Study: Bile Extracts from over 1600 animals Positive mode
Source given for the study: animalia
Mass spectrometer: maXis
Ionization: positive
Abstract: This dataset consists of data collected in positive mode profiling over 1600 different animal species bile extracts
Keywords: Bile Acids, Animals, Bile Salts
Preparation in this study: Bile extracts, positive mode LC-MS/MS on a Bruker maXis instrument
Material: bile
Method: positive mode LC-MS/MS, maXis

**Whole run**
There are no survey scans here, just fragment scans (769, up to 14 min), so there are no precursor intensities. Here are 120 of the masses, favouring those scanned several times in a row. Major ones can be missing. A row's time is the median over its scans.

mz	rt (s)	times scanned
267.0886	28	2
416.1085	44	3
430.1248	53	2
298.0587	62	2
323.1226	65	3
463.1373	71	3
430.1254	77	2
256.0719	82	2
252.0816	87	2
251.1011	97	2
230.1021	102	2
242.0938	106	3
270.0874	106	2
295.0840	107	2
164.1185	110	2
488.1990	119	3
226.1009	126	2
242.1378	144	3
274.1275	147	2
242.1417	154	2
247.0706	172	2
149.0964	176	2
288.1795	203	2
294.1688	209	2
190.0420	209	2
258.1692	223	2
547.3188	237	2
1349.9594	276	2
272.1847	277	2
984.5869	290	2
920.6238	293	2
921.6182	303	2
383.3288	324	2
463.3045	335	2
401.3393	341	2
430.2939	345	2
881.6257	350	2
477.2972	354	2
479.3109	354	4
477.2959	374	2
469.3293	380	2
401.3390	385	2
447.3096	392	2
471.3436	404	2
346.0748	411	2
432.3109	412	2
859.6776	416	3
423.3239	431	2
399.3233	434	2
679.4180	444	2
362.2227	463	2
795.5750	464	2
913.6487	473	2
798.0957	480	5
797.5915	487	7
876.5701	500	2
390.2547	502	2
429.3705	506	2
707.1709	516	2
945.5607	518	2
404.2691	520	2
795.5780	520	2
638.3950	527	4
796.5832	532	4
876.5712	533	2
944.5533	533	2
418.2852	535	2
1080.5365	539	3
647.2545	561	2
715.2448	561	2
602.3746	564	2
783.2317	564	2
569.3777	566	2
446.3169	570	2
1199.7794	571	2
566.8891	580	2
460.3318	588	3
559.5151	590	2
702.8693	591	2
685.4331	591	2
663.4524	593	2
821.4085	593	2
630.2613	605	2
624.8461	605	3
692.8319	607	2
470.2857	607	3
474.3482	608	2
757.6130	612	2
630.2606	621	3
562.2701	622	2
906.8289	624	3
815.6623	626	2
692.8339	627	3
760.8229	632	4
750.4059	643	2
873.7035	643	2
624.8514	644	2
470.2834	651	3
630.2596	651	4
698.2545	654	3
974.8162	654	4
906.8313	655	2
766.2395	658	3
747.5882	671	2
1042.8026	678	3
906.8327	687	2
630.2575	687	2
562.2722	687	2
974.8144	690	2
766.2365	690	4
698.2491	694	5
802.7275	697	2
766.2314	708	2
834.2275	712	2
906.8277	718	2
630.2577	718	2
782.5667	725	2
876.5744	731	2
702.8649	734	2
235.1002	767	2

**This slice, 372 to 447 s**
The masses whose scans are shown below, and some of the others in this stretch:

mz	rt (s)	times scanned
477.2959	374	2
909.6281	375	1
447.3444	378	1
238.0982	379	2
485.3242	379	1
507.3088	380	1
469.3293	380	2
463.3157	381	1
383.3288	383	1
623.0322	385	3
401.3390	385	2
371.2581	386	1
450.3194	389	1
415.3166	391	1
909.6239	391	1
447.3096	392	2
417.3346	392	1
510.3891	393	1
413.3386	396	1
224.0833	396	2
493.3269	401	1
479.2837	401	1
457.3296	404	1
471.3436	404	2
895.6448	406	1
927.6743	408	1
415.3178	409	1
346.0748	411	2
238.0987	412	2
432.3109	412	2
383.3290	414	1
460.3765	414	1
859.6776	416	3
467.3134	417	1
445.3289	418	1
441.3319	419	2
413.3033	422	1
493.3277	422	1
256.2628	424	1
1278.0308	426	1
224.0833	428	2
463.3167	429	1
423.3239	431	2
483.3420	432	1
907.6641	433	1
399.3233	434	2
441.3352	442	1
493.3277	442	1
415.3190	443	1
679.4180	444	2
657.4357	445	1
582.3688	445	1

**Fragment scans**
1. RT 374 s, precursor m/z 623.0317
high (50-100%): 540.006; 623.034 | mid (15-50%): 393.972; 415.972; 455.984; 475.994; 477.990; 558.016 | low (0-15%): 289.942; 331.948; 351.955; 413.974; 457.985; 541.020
Formula: undetermined. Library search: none.

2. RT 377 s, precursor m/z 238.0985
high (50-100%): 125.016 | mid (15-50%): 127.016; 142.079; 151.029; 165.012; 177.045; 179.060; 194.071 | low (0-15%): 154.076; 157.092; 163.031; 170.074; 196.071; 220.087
Tentatively Ketamine, CNC1(c2ccccc2Cl)CCCCC1=O (C13H16ClNO, [M+H]+). Class: Benzene and substituted derivatives.
Peaks: 220.087 = C13H15ClN+; 177.045 = C11H10Cl+; 170.074 = C9H13ClN+; 165.012 = C9H6ClO+; 163.031 = C10H8Cl+; 125.016 = C7H6Cl+
Structure candidates for C13H16ClNO [M+H]+, most likely first: 56% Ketamine, CNC1(c2ccccc2Cl)CCCCC1=O; 3% 2-(3-chlorophenyl)-2-(methylamino)cyclohexan-1-one, CNC1(c2cccc(Cl)c2)CCCCC1=O; 41% something else

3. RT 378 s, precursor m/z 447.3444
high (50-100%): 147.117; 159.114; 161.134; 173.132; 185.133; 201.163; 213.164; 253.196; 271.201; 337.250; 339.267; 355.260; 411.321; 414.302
Best ion formula, uncertain: C28H47O4+.
Peaks: 213.164 = C16H21+; 201.163 = C15H21+; 185.133 = C14H17+; 173.132 = C13H17+; 161.134 = C12H17+; 147.117 = C11H15+

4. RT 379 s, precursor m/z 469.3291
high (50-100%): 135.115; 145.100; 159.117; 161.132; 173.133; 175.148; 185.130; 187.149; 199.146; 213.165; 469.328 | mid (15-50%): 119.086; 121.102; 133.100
Ion formula C30H45O4+; adduct and structure open.
Peaks: 469.328 = precursor; 213.165 = C16H21+; 199.146 = C15H19+; 187.149 = C14H19+; 175.148 = C13H19+; 173.133 = C13H17+; 161.132 = C12H17+; 159.117 = C12H15+; 145.100 = C11H13+; 133.100 = C10H13+; 121.102 = C9H13+; 119.086 = C9H11+

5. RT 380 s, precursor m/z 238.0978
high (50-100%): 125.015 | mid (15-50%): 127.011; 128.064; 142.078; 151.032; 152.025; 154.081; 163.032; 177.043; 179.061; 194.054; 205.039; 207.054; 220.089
Ion formula C13H17ClNO+; adduct and structure open. A better scan would help confirm this. Much of the strong signal is not assigned to this ion.

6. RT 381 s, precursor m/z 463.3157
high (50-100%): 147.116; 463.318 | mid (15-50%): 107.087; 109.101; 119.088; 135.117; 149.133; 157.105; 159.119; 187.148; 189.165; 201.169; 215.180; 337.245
Best ion formula, uncertain: C29H44NaO3+. Another ion of the same compound would help confirm this.
Peaks: 463.318 = precursor; 215.180 = C16H23+; 189.165 = C14H21+; 149.133 = C11H17+; 135.117 = C10H15+; 109.101 = C8H13+; 107.087 = C8H11+

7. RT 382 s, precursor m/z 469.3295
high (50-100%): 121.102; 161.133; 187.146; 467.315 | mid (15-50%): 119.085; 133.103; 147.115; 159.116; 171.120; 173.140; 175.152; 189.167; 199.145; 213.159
Best ion formula, uncertain: C30H45O4+.

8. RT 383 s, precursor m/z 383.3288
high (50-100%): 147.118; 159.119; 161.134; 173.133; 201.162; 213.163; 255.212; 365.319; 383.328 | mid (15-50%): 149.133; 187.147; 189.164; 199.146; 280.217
Ion formula C27H43O+; adduct and structure open. Class: Steroids and steroid derivatives.
Peaks: 383.328 = precursor; 365.319 = C27H41+; 255.212 = C19H27+; 213.163 = C16H21+; 201.162 = C15H21+; 199.146 = C15H19+; 189.164 = C14H21+; 187.147 = C14H19+; 173.133 = C13H17+; 161.134 = C12H17+; 149.133 = C11H17+; 147.118 = C11H15+

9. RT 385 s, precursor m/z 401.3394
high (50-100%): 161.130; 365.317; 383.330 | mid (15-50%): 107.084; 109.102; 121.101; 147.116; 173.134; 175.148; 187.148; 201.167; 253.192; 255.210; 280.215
Ion formula C27H45O2+; adduct and structure open. Class: Steroids and steroid derivatives.
Peaks: 383.330 = C27H43O+; 365.317 = C27H41+; 255.210 = C19H27+; 187.148 = C14H19+; 175.148 = C13H19+; 173.134 = C13H17+; 147.116 = C11H15+; 121.101 = C9H13+; 109.102 = C8H13+
Structure candidates, most likely first: 11% alfacalcidol, C=C1C(=CC=C2CCCC3(C)C2CCC3C(C)CCCC(C)C)CC(O)CC1O as [M+H]+; 9% 5beta-cholestane-3alpha,7alpha,12alpha,26-tetrol, CC(CO)CCCC(C)C1CCC2C3C(O)CC4CC(O)CCC4(C)C3CC(O)C12C as [M+H-2H2O]+; 4% 16alpha,27-dihydroxycholesterol, CC(CO)CCCC(C)C1C(O)CC2C3CC=C4CC(O)CCC4(C)C3CCC21C as [M+H-H2O]+; 76% something else

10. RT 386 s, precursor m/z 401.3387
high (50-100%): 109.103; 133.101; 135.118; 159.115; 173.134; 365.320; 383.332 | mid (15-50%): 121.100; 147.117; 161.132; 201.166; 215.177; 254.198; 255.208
Ion formula C27H45O2+; adduct and structure open. Class: Steroids and steroid derivatives.
Peaks: 383.332 = C27H43O+; 365.320 = C27H41+; 215.177 = C16H23+; 201.166 = C15H21+; 173.134 = C13H17+; 161.132 = C12H17+; 147.117 = C11H15+; 135.118 = C10H15+; 133.101 = C10H13+; 121.100 = C9H13+
Structure candidates for C27H44O2 [M+H]+, most likely first: 7% alfacalcidol, C=C1C(=CC=C2CCCC3(C)C2CCC3C(C)CCCC(C)C)CC(O)CC1O; 3% 25-epoxycholesterol, CC(CCC1OC1(C)C)C1CCC2C3CC=C4CC(O)CCC4(C)C3CCC12C; 90% something else

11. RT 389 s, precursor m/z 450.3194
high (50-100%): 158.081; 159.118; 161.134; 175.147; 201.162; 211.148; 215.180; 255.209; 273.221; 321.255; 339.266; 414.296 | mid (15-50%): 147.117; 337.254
C26H43NO5, [M+H]+: Glycoursodeoxycholic acid or an isomer (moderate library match). CC(CCC(=O)NCC(=O)O)C1CCC2C3C(O)CC4CC(O)CCC4(C)C3CCC12C Alternative with the same formula: glycodeoxycholic acid (CC(CCC(=O)NCC(=O)O)C1CCC2C3CCC4CC(O)CCC4(C)C3CC(O)C12C).
Peaks: 414.296 = C26H40NO3+; 339.266 = C24H35O+; 321.255 = C24H33+; 215.180 = C16H23+; 211.148 = C16H19+; 201.162 = C15H21+; 175.147 = C13H19+; 159.118 = C12H15+; 158.081 = C7H12NO3+; 147.117 = C11H15+

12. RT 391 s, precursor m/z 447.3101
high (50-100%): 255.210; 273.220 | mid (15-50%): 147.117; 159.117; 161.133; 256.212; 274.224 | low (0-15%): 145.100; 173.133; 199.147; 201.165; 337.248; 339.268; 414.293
Ion C27H43O5+, likely [M+H]+ of C27H42O5; structure open.
Peaks: 339.268 = C24H35O+; 273.220 = C19H29O+; 255.210 = C19H27+; 201.165 = C15H21+; 199.147 = C15H19+; 173.133 = C13H17+; 161.133 = C12H17+; 159.117 = C12H15+; 147.117 = C11H15+; 145.100 = C11H13+

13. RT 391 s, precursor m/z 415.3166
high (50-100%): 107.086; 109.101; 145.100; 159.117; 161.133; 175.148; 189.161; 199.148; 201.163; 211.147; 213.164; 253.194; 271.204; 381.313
Best ion formula, uncertain: C27H43O3+. Class: Steroids and steroid derivatives.
Peaks: 271.204 = C19H27O+; 253.194 = C19H25+; 213.164 = C16H21+; 211.147 = C16H19+; 201.163 = C15H21+; 199.148 = C15H19+; 175.148 = C13H19+; 161.133 = C12H17+; 159.117 = C12H15+; 145.100 = C11H13+; 109.101 = C8H13+; 107.086 = C8H11+

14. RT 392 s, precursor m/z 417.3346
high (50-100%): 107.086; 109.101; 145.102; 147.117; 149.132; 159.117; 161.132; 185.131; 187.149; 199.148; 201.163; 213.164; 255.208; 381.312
Ion formula C27H45O3+; adduct and structure open. Class: Steroids and steroid derivatives.
Peaks: 381.312 = C27H41O+; 213.164 = C16H21+; 201.163 = C15H21+; 199.148 = C15H19+; 187.149 = C14H19+; 185.131 = C14H17+; 161.132 = C12H17+; 159.117 = C12H15+; 149.132 = C11H17+; 147.117 = C11H15+; 145.102 = C11H13+; 109.101 = C8H13+; 107.086 = C8H11+

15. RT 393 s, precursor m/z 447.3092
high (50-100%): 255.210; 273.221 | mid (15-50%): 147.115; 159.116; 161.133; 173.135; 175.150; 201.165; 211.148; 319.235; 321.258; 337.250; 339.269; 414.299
Best ion formula, uncertain: C27H43O5+.
Peaks: 339.269 = C24H35O+; 337.250 = C24H33O+; 321.258 = C24H33+; 273.221 = C19H29O+; 255.210 = C19H27+; 211.148 = C16H19+; 201.165 = C15H21+; 175.150 = C13H19+; 161.133 = C12H17+; 159.116 = C12H15+

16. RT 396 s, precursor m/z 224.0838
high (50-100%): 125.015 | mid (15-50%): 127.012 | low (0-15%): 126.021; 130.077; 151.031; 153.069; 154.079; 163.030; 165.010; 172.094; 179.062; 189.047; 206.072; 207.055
Ion formula C12H15ClNO+; adduct and structure open. Class: Benzene and substituted derivatives.
Peaks: 207.055 = C12H12ClO+; 206.072 = C12H13ClN+; 189.047 = C12H10Cl+; 179.062 = C11H12Cl+; 165.010 = C9H6ClO+; 163.030 = C10H8Cl+; 151.031 = C9H8Cl+; 125.015 = C7H6Cl+

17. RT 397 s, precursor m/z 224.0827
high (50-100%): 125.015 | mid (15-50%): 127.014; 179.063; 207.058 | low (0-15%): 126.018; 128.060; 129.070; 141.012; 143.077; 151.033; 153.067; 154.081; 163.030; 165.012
Ion formula C12H15ClNO+; adduct and structure open.
Peaks: 207.058 = C12H12ClO+; 179.063 = C11H12Cl+; 163.030 = C10H8Cl+; 151.033 = C9H8Cl+; 129.070 = C10H9+; 125.015 = C7H6Cl+

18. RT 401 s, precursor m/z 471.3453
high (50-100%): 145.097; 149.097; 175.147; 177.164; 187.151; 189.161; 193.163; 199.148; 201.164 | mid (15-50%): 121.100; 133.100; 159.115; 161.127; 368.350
Ion formula C30H47O4+; adduct and structure open. Class: Prenol lipids.
Peaks: 201.164 = C15H21+; 199.148 = C15H19+; 177.164 = C13H21+; 175.147 = C13H19+; 159.115 = C12H15+; 149.097 = C10H13O+; 133.100 = C10H13+; 121.100 = C9H13+

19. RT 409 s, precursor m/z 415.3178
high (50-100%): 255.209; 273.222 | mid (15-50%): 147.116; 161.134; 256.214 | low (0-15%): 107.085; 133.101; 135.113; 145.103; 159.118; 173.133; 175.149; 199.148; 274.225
Ion C27H43O3+, likely [M+H]+ of C27H42O3; structure open.
Peaks: 273.222 = C19H29O+; 255.209 = C19H27+; 199.148 = C15H19+; 175.149 = C13H19+; 173.133 = C13H17+; 161.134 = C12H17+; 159.118 = C12H15+; 147.116 = C11H15+; 145.103 = C11H13+; 133.101 = C10H13+; 107.085 = C8H11+
Structure candidates for C27H42O3 [M+H]+, most likely first: 8% CC1COC23OC4CC5C6CCC7CC(O)CCC7(C)C6CCC5(C)C4C2(C)C3C1; 7% CC1C=CC2(OC1)OC1CC3C4CCC5CC(O)CCC5(C)C4CCC3(C)C1C2C (in silico); 85% something else

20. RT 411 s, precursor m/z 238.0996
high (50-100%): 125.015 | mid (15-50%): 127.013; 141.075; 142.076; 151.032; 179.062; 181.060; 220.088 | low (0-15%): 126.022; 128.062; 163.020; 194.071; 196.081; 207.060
Tentatively Ketamine, CNC1(c2ccccc2Cl)CCCCC1=O (C13H16ClNO, [M+H]+).
Peaks: 220.088 = C13H15ClN+; 179.062 = C11H12Cl+; 151.032 = C9H8Cl+; 125.015 = C7H6Cl+
Structure candidates for C13H16ClNO [M+H]+, most likely first: 56% Ketamine, CNC1(c2ccccc2Cl)CCCCC1=O; 44% something else

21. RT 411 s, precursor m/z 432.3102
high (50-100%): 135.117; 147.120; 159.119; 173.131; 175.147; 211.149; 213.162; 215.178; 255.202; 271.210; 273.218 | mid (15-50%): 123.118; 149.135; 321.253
Ion formula C26H42NO4+; adduct and structure open. Much of the strong signal is not assigned to this ion.

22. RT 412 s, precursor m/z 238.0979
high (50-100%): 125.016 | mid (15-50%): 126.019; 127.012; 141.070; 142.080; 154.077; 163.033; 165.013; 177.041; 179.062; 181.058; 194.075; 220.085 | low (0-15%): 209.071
Tentatively Ketamine, CNC1(c2ccccc2Cl)CCCCC1=O (C13H16ClNO, [M+H]+).
Peaks: 209.071 = C12H14ClO+; 194.075 = C11H13ClN+; 179.062 = C11H12Cl+; 163.033 = C10H8Cl+; 141.070 = C11H9+; 125.016 = C7H6Cl+
Structure candidates for C13H16ClNO [M+H]+, most likely first: 56% Ketamine, CNC1(c2ccccc2Cl)CCCCC1=O; 44% something else

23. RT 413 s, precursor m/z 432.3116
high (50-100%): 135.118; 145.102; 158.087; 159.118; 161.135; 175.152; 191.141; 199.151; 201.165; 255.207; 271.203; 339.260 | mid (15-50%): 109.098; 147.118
Ion formula C26H42NO4+; adduct and structure open. Much of the strong signal is not assigned to this ion.

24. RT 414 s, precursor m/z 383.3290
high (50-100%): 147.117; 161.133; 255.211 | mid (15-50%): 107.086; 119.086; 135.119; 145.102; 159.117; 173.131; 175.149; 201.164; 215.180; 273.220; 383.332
Ion formula C27H43O+; adduct and structure open.
Peaks: 383.332 = precursor; 273.220 = C19H29O+; 255.211 = C19H27+; 215.180 = C16H23+; 201.164 = C15H21+; 175.149 = C13H19+; 173.131 = C13H17+; 161.133 = C12H17+; 159.117 = C12H15+; 147.117 = C11H15+; 145.102 = C11H13+; 135.119 = C10H15+; 119.086 = C9H11+; 107.086 = C8H11+

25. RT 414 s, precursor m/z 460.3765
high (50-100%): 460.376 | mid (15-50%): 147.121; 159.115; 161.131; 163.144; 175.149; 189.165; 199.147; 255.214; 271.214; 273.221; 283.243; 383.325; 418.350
Best ion formula, uncertain: C29H50NO3+.
Peaks: 460.376 = precursor; 283.243 = C21H31+; 273.221 = C19H29O+; 255.214 = C19H27+; 199.147 = C15H19+; 189.165 = C14H21+; 175.149 = C13H19+; 161.131 = C12H17+; 159.115 = C12H15+

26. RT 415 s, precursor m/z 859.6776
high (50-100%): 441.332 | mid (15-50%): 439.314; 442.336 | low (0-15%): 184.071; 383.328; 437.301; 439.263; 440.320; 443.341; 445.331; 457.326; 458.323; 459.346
Best ion formula, uncertain: C54H92NaO6+. Class: Steroids and steroid derivatives.
Peaks: 457.326 = C27H46NaO4+; 439.314 = C27H44NaO3+

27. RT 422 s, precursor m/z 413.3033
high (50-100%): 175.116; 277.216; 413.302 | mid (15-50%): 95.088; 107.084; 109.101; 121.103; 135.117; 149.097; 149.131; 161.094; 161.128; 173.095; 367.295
Ion formula C27H41O3+; adduct and structure open. Class: Steroids and steroid derivatives.
Peaks: 413.302 = precursor; 277.216 = C18H29O2+; 173.095 = C12H13O+; 161.094 = C11H13O+; 149.131 = C11H17+; 149.097 = C10H13O+; 135.117 = C10H15+; 121.103 = C9H13+; 109.101 = C8H13+; 107.084 = C8H11+
Structure candidates, most likely first: 13% CC(CCCC(C)C1CCC2C3C=CC4=CC(=O)CCC4(C)C3CCC12C)C(=O)O as [M+H]+ (in silico); 12% 3beta-hydroxycholest-5-en-7-one-26-oate, CC(CCCC(C)C1CCC2C3C(=O)C=C4CC(O)CCC4(C)C3CCC12C)C(=O)O as [M+H-H2O]+; 75% something else

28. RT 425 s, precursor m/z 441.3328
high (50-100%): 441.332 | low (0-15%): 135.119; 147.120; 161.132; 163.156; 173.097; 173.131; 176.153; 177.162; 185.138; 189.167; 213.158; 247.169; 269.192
Best ion formula, uncertain: C29H45O3+. A better scan would help confirm this.

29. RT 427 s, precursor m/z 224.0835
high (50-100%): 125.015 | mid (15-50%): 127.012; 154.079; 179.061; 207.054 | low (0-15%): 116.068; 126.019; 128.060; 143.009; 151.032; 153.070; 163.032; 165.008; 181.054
Ion formula C12H15ClNO+; adduct and structure open. Class: Benzene and substituted derivatives.
Peaks: 179.061 = C11H12Cl+; 163.032 = C10H8Cl+; 151.032 = C9H8Cl+; 125.015 = C7H6Cl+

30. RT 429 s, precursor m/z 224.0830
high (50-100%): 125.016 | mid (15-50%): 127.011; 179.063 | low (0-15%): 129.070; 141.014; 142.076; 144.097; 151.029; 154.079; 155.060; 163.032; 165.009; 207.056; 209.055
Ion formula C12H15ClNO+; adduct and structure open. Class: Benzene and substituted derivatives.
Peaks: 207.056 = C12H12ClO+; 179.063 = C11H12Cl+; 165.009 = C9H6ClO+; 163.032 = C10H8Cl+; 129.070 = C10H9+; 125.016 = C7H6Cl+

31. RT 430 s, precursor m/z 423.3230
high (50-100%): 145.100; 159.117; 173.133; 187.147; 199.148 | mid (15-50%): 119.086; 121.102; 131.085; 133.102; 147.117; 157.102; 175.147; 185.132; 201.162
Ion formula C29H43O2+; adduct and structure open.
Peaks: 201.162 = C15H21+; 199.148 = C15H19+; 187.147 = C14H19+; 185.132 = C14H17+; 175.147 = C13H19+; 173.133 = C13H17+; 159.117 = C12H15+; 157.102 = C12H13+; 147.117 = C11H15+; 145.100 = C11H13+; 133.102 = C10H13+; 131.085 = C10H11+; 121.102 = C9H13+; 119.086 = C9H11+

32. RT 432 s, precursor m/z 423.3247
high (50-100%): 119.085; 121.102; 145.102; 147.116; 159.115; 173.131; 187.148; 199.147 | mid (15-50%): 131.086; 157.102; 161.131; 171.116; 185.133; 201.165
Ion formula C29H43O2+; adduct and structure open.
Peaks: 201.165 = C15H21+; 199.147 = C15H19+; 187.148 = C14H19+; 185.133 = C14H17+; 173.131 = C13H17+; 171.116 = C13H15+; 161.131 = C12H17+; 159.115 = C12H15+; 157.102 = C12H13+; 147.116 = C11H15+; 145.102 = C11H13+; 131.086 = C10H11+; 121.102 = C9H13+; 119.085 = C9H11+

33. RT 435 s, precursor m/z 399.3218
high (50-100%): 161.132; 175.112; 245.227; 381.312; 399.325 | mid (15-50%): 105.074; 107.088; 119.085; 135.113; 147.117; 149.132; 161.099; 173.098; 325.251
Ion formula C27H43O2+; adduct and structure open. Class: Steroids and steroid derivatives.
Peaks: 399.325 = precursor; 381.312 = C27H41O+; 325.251 = C23H33O+; 245.227 = C18H29+; 175.112 = C12H15O+; 173.098 = C12H13O+; 161.132 = C12H17+; 149.132 = C11H17+; 147.117 = C11H15+; 119.085 = C9H11+
Structure candidates, most likely first: 29% CC(CCCC(C)(C)O)C1CCC2C3CC=C4CC(=O)C=CC4(C)C3CCC12C as [M+H]+; 11% CC(C)C(O)CCC(C)C1CCC2C3C=CC4=CC(=O)CCC4(C)C3CCC12C as [M+H]+; 6% 9,10-seco-5,7,10(19),22-cholestatetraene-1,3-diol, C=C1C(=CC=C2CCCC3(C)C2CCC3C(C)C=CCC(C)C)CC(O)CC1O as [M+H]+; 3% C=C(C)CCCC(C)C1CCC2C3C(O)CC4=CC(=O)CCC4(C)C3CCC12C as [M+H]+; 3% 7alpha,24-dihydroxycholest-4-en-3-one, CC(C)C(O)CCC(C)C1CCC2C3C(O)CC4=CC(=O)CCC4(C)C3CCC12C as [M+H-H2O]+; 48% something else

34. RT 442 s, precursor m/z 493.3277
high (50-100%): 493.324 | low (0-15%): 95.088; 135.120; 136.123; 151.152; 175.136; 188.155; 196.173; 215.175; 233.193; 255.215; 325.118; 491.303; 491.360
Ion formula C30H46NaO4+; adduct and structure open. Another ion of the same compound would help confirm this.

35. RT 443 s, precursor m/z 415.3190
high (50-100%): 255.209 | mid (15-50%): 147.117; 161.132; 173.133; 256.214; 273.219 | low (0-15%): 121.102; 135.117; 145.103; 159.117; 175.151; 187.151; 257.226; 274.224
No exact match. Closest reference: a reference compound, COC(=O)C=CC(C)C1CCC2C3C(O)CC4CC(O)CCC4(C)C3CCC12C ([M+H-H2O]+ 387.2894), shifted by +28.0313 (+C2H4). That gives C27H43O3+. The scaffold is a hypothesis.
Peaks: 273.219 = C19H29O+; 257.226 = C19H29+; 255.209 = C19H27+; 173.133 = C13H17+; 161.132 = C12H17+; 159.117 = C12H15+; 147.117 = C11H15+; 145.103 = C11H13+; 135.117 = C10H15+; 121.102 = C9H13+

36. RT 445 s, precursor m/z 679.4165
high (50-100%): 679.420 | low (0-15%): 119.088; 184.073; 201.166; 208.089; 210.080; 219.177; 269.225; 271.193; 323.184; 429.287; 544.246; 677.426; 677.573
Ion C39H60NaO8+, likely [M+Na]+ of C39H60O8; structure open. A better scan would help confirm this.
Peaks: 679.420 = precursor; 271.193 = C15H27O4+; 201.166 = C15H21+
Structure candidates for C39H60O8 [M+Na]+, most likely first: 35% CC(C)(C)c1cc(CCC(=O)OCC(CO)(CO)COC(=O)CCc2cc(C(C)(C)C)c(O)c(C(C)(C)C)c2)cc(C(C)(C)C)c1O; 65% something else

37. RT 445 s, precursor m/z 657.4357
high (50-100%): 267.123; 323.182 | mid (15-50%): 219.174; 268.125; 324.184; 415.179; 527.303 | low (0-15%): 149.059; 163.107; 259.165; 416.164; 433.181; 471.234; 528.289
Comes out with scan 36, and the two masses fit one molecule, C39H60O8, as [M+Na]+ there and [M+H]+ here. Tentatively CC(C)(C)c1cc(CCC(=O)OCC(CO)(CO)COC(=O)CCc2cc(C(C)(C)C)c(O)c(C(C)(C)C)c2)cc(C(C)(C)C)c1O (C39H60O8, [M+H]+).
Peaks: 527.303 = C31H43O7+; 471.234 = C27H35O7+; 415.179 = C23H27O7+; 267.123 = C14H19O5+; 219.174 = C15H23O+; 149.059 = C9H9O2+
Structure candidates for C39H60O8 [M+H]+, most likely first: 61% CC(C)(C)c1cc(CCC(=O)OCC(CO)(CO)COC(=O)CCc2cc(C(C)(C)C)c(O)c(C(C)(C)C)c2)cc(C(C)(C)C)c1O; 7% CC(C)(C)c1cc(CCC(=O)OCC(C)(COC(=O)CCc2cc(C(C)(C)C)c(O)c(C(C)(C)C)c2)C(O)O)cc(C(C)(C)C)c1O; 32% something else

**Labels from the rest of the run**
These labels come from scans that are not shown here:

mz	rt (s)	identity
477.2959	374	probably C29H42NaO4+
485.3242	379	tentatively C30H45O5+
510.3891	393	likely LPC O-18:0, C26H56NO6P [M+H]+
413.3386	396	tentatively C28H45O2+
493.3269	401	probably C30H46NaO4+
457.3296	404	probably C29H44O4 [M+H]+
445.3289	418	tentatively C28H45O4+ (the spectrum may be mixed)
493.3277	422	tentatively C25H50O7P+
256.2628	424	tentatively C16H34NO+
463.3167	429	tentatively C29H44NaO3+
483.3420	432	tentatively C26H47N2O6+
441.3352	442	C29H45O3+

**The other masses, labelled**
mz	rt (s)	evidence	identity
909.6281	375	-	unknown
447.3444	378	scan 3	tentatively C28H47O4+
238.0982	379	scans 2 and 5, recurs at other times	tentatively Ketamine, C13H16ClNO [M+H]+ (perhaps background, or a peak's tail)
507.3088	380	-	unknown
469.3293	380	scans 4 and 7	C30H45O4+
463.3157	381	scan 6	tentatively C29H44NaO3+
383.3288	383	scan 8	C27H43O+
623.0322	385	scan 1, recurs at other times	unknown (perhaps background, or a peak's tail)
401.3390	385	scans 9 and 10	C27H45O2+
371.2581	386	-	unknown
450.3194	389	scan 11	tentatively Glycoursodeoxycholic acid or an isomer, C26H43NO5 [M+H]+
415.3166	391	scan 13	tentatively C27H43O3+
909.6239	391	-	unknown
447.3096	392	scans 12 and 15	probably C27H42O5 [M+H]+
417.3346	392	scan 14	C27H45O3+
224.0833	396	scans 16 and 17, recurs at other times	C12H15ClNO+ (perhaps background, or a peak's tail)
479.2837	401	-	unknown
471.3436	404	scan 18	C30H47O4+
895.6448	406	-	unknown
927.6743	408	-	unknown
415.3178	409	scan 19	probably C27H42O3 [M+H]+
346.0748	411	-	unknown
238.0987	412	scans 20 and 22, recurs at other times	tentatively Ketamine, C13H16ClNO [M+H]+ (perhaps background, or a peak's tail)
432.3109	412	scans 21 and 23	probably C26H42NO4+ (the spectrum may be mixed)
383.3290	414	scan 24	C27H43O+
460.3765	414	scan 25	tentatively C29H50NO3+
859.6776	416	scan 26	tentatively C54H92NaO6+
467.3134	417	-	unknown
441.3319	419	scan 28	tentatively C29H45O3+
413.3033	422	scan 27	C27H41O3+
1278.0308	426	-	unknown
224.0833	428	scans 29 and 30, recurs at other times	C12H15ClNO+ (perhaps background, or a peak's tail)
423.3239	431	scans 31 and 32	C29H43O2+
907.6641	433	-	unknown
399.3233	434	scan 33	C27H43O2+
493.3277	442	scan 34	probably C30H46NaO4+
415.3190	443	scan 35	C27H43O3+
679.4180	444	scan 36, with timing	probably [M+Na]+ of the molecule that gives 657.4357 (C39H60O8), usually a lab contaminant
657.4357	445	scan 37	tentatively CC(C)(C)c1cc(CCC(=O)OCC(CO)(CO)COC(=O)CCc2cc(C(C)(C)C)c(O)c(C(C)(C)C)c2)cc(C(C)(C)C)c1O, C39H60O8 [M+H]+, usually a lab contaminant
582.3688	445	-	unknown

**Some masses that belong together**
- At 445 s, 2 masses probably come from one molecule, tentatively CC(C)(C)c1cc(CCC(=O)OCC(CO)(CO)COC(=O)CCc2cc(C(C)(C)C)c(O)c(C(C)(C)C)c2)cc(C(C)(C)C)c1O (C39H60O8), usually a lab contaminant: 657.4357 [M+H]+ and 679.4180 [M+Na]+.